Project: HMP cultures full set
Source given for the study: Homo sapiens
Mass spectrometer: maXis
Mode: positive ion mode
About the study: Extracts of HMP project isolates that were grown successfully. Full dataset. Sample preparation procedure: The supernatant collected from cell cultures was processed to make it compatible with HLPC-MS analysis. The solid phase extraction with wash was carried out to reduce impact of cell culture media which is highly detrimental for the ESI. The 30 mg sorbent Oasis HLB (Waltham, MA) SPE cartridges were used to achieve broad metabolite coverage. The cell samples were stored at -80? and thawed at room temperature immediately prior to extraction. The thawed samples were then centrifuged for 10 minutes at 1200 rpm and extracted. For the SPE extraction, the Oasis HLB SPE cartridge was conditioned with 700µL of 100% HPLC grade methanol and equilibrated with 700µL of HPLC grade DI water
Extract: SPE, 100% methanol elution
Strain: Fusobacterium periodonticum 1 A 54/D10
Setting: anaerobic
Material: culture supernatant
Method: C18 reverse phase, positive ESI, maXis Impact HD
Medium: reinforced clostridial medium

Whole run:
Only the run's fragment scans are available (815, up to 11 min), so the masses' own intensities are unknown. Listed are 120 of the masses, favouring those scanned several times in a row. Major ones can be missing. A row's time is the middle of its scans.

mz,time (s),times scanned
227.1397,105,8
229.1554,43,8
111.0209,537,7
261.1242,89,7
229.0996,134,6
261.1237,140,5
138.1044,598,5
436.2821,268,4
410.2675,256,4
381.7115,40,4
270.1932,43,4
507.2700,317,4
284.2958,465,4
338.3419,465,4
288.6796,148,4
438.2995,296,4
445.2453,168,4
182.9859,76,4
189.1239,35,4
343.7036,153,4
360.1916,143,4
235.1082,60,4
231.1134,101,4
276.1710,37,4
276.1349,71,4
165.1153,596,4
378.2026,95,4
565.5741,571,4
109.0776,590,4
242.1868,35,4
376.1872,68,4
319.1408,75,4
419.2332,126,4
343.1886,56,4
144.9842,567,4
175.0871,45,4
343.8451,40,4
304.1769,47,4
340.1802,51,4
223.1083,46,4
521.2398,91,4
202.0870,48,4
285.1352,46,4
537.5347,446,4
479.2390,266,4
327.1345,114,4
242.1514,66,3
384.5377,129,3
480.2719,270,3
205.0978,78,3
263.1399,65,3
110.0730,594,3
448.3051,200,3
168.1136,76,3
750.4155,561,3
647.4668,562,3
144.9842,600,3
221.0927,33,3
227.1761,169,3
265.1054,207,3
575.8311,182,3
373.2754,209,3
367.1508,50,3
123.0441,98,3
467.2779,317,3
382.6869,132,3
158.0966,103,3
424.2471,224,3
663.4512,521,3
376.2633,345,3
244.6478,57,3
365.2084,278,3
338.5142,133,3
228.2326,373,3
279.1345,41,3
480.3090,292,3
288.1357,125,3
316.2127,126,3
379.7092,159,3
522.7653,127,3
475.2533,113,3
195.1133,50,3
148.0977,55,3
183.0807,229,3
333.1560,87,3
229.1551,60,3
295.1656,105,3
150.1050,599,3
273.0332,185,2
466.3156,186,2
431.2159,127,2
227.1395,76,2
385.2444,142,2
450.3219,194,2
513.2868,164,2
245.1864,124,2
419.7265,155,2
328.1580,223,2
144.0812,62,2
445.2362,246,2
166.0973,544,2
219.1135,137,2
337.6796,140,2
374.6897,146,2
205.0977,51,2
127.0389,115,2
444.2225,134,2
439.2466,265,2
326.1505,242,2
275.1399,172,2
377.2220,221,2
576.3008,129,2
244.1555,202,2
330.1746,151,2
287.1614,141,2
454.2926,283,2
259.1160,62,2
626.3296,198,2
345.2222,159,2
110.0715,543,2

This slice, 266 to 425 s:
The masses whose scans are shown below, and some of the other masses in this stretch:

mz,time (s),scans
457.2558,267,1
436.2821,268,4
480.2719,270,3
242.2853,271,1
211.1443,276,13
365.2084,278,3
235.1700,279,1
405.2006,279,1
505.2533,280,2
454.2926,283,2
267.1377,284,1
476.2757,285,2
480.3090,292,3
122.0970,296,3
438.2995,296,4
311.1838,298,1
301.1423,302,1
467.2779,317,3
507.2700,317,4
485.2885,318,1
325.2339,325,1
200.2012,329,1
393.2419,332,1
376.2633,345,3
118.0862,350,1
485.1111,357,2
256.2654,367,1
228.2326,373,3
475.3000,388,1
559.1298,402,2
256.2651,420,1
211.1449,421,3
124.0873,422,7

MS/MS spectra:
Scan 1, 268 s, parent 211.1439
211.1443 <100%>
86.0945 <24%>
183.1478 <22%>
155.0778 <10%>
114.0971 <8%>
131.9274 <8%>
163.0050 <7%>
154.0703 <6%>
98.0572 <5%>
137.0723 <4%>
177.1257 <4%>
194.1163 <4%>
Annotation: Likely formula C11H18N2O2 ([M+H]+, ion C11H19N2O2+).

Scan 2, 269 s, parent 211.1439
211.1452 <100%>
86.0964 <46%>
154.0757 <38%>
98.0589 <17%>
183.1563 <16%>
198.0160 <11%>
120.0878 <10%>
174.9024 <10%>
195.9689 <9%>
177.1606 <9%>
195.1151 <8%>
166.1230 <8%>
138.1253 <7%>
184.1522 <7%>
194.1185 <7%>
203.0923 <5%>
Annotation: Likely formula C11H18N2O2 ([M+H]+, ion C11H19N2O2+).

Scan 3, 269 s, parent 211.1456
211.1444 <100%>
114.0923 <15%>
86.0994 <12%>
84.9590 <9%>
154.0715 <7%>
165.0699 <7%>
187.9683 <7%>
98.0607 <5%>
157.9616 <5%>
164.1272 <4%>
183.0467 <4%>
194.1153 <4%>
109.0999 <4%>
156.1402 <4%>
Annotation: Composition C11H19N2O2+; not identified further. A better scan would help confirm this.

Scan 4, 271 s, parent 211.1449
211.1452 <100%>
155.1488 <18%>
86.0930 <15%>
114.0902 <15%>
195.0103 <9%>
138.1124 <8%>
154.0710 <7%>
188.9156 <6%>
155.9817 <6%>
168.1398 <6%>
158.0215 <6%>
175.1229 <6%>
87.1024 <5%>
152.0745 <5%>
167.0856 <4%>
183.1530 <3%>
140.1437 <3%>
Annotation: Best ion formula, uncertain: C11H19N2O2+.

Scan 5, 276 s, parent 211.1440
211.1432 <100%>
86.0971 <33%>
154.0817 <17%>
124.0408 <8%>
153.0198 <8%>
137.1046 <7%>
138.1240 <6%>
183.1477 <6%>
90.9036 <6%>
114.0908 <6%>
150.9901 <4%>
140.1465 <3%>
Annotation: Likely formula C11H18N2O2 ([M+H]+, ion C11H19N2O2+).

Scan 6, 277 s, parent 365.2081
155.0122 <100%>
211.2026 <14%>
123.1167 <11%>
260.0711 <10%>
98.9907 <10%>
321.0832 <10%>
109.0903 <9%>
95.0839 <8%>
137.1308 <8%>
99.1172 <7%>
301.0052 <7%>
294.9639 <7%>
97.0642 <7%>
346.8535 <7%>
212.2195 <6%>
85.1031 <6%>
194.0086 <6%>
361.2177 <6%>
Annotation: Best ion formula, uncertain: C17H34O6P+.

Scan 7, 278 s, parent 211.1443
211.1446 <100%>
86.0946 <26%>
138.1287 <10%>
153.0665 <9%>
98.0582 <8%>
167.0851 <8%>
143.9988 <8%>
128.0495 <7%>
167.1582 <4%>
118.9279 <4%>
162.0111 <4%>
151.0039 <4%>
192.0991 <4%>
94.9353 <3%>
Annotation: Best ion formula, uncertain: C11H19N2O2+.

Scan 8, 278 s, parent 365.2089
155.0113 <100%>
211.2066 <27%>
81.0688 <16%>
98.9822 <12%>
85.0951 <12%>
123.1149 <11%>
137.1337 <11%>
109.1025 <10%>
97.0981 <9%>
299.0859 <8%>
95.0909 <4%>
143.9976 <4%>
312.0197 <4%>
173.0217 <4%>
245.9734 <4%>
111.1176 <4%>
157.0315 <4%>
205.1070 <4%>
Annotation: Best ion formula, uncertain: C17H34O6P+. Confidence 0.59. Likely class: Glycerophospholipids.
Assigned peaks:
  m/z 81.0688 C6H9+
  m/z 137.1337 C10H17+
  m/z 155.0113 C3H8O5P+
  m/z 211.2066 C14H27O+

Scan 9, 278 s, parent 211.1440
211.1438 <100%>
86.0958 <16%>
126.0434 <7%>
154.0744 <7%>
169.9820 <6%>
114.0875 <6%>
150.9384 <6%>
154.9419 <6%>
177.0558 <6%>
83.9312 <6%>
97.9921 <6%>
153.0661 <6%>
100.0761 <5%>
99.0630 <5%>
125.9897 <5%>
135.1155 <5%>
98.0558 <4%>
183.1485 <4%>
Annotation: Tentatively Cyclo(proline-leucine), CC(C)CC1NC(=O)C2CCCN2C1=O or a related isomer (C11H18N2O2, [M+H]+).

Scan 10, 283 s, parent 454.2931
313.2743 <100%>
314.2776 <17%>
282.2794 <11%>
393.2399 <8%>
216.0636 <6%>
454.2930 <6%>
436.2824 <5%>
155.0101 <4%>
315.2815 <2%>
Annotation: Level 3: LPE 16:0 | C21H44NO7P | [M+H]+. The spectrum gives chain length, not branching or attachment site.
Assigned peaks:
  m/z 216.0636 C5H15NO6P+
  m/z 282.2794 C18H36NO+
  m/z 313.2743 C19H37O3+
  m/z 393.2399 C19H38O6P+ (C2H7NO lost)
  m/z 436.2824 C21H43NO6P+ (H2O lost)
  m/z 454.2930 C21H45NO7P+ (precursor)

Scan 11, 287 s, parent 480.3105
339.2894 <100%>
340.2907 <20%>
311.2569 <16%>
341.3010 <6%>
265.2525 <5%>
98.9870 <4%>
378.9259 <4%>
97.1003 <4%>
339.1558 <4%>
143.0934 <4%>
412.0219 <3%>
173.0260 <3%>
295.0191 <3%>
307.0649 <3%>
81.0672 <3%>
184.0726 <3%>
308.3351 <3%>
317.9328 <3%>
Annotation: Lipid: LPE 18:1 (C23H46NO7P, [M+H]+).
Assigned peaks:
  m/z 265.2525 C18H33O+
  m/z 311.2569 C19H35O3+
  m/z 339.2894 C21H39O3+

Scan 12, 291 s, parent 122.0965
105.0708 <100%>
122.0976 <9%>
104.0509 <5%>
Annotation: Composition C8H12N+; not identified further. Confidence 1.00.
Assigned peaks:
  m/z 105.0708 C8H9+ (NH3 lost)
  m/z 122.0976 C8H12N+ (precursor)

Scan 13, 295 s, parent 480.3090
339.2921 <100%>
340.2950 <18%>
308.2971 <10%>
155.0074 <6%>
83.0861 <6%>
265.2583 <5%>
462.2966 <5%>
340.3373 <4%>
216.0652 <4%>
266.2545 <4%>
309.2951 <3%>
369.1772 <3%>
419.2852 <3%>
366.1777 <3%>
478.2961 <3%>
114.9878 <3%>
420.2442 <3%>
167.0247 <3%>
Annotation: lysophosphatidylethanolamine; LPE 18:1; C23H46NO7P; [M+H]+. The chain is known only by its carbons and double bonds.
Assigned peaks:
  m/z 83.0861 C6H11+
  m/z 462.2966 C23H45NO6P+ (H2O lost)

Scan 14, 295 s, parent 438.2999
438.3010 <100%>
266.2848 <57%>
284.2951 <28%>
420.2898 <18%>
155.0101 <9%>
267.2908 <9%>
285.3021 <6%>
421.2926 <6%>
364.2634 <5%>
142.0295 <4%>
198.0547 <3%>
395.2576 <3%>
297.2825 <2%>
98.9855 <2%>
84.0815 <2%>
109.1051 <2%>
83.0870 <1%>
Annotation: Tentative: LPE O-16:1 (C21H44NO6P, [M+H]+). The chain is known only by its carbons and double bonds. Belongs to ether lysophosphatidylethanolamine.
Assigned peaks:
  m/z 84.0815 C5H10N+
  m/z 155.0101 C3H8O5P+
  m/z 266.2848 C18H36N+
  m/z 284.2951 C18H38NO+
  m/z 420.2898 C21H43NO5P+ (H2O lost)
  m/z 438.3010 C21H45NO6P+ (precursor)

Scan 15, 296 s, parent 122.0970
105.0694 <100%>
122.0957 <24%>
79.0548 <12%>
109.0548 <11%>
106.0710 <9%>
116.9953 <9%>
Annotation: Composition C8H12N+; not identified further. Confidence 1.00. Likely class: Benzene and substituted derivatives.
Assigned peaks:
  m/z 79.0548 C6H7+ (C2H5N lost)
  m/z 105.0694 C8H9+ (NH3 lost)
  m/z 122.0957 C8H12N+ (precursor)

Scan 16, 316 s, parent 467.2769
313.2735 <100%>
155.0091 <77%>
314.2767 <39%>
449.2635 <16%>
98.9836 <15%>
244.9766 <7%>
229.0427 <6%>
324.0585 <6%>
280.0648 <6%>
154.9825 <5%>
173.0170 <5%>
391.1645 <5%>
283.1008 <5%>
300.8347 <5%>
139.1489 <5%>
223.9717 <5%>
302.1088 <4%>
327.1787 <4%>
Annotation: Composition C22H44O8P+; not identified further. Confidence 0.95. Likely class: Glycerophospholipids.
Assigned peaks:
  m/z 98.9836 H4O4P+
  m/z 139.1489 C10H19+
  m/z 155.0091 C3H8O5P+
  m/z 313.2735 C19H37O3+
  m/z 449.2635 C22H42O7P+ (H2O lost)

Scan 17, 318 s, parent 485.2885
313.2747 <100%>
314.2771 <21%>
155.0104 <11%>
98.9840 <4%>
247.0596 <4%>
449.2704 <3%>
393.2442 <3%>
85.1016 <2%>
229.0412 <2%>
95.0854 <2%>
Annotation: [M+H]+ of LPG 16:0, C22H45O9P; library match, given at the level the spectrum supports. Branching and the place of the chain on the backbone are not determined. Belongs to lysophosphatidylglycerol.
Assigned peaks:
  m/z 155.0104 C3H8O5P+
  m/z 313.2747 C19H37O3+

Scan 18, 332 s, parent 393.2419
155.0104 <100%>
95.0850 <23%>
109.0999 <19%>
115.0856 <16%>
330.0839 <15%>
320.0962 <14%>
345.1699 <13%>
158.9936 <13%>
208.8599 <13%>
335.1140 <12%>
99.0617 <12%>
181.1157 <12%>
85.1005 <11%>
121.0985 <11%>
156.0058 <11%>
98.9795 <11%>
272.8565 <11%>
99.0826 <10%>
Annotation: Fragments with one fitting formula: 115.0856 C5H11N2O+, 85.1005 C6H13+.

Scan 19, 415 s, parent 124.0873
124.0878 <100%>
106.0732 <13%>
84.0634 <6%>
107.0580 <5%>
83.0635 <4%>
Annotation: Composition C6H10N3+; not identified further.

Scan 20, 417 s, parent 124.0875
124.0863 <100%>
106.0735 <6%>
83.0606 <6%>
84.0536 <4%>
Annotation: Best ion formula, uncertain: C6H10N3+.

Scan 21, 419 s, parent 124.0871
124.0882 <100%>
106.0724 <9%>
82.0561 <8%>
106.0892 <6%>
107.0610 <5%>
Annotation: Likely formula C6H9N3 ([M+H]+, ion C6H10N3+).

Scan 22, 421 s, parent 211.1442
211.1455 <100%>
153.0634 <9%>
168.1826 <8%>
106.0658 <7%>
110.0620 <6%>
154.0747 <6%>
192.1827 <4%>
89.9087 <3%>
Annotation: Likely formula C11H18N2O2 ([M+H]+, ion C11H19N2O2+).

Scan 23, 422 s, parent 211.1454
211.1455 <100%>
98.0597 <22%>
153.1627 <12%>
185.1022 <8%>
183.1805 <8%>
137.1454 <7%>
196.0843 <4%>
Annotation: Composition C11H19N2O2+; not identified further. A better scan would help confirm this.

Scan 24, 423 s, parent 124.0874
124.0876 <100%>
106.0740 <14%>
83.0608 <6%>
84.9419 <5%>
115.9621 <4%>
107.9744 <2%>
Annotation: Best ion formula, uncertain: C6H10N3+. A better scan would help confirm this.

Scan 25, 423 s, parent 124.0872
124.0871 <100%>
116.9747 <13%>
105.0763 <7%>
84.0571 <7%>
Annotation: Composition C6H10N3+; not identified further. A better scan would help confirm this.

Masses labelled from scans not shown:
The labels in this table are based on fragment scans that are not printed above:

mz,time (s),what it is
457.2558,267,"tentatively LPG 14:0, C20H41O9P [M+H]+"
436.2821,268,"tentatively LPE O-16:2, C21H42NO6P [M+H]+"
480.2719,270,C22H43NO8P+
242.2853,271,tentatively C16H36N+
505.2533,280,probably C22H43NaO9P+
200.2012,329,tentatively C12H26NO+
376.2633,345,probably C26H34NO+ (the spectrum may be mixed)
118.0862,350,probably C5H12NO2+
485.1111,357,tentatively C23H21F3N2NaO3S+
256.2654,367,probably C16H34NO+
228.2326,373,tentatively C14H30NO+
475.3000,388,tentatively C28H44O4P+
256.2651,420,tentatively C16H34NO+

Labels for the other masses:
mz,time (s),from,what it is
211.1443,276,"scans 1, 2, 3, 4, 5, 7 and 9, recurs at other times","tentatively Cyclo(proline-leucine) or an isomer, C11H18N2O2 [M+H]+ (perhaps background, or a peak's tail)"
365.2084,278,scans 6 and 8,tentatively C17H34O6P+
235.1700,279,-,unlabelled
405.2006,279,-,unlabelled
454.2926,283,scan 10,"LPE 16:0, C21H44NO7P [M+H]+"
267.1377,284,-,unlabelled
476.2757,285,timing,probably [M+Na]+ of the molecule that gives 454.2926 (LPE 16:0)
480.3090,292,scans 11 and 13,"LPE 18:1, C23H46NO7P [M+H]+"
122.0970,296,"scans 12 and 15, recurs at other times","C8H12N+ (perhaps background, or a peak's tail)"
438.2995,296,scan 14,"tentatively LPE O-16:1 or an isomer, C21H44NO6P [M+H]+"
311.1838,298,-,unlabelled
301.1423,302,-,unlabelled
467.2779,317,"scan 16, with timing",probably [M+H-H2O]+ of the molecule that gives 485.2885 (putatively LPG 16:0)
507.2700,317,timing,probably [M+Na]+ of the molecule that gives 485.2885 (putatively LPG 16:0)
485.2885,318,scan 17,"putatively LPG 16:0, C22H45O9P [M+H]+"
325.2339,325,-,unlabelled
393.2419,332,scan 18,unlabelled
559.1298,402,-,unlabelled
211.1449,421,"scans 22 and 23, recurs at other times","probably C11H18N2O2 [M+H]+ (perhaps background, or a peak's tail)"
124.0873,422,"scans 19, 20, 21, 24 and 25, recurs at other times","probably C6H9N3 [M+H]+ (perhaps background, or a peak's tail)"

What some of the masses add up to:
- At 283 s, 2 masses probably come from one molecule, LPE 16:0 (C21H44NO7P): 454.2926 [M+H]+ and 476.2757 [M+Na]+.
- At 318 s, 3 masses probably come from one molecule, putatively LPG 16:0 (C22H45O9P): 485.2885 [M+H]+, 507.2700 [M+Na]+ and 467.2779 [M+H-H2O]+.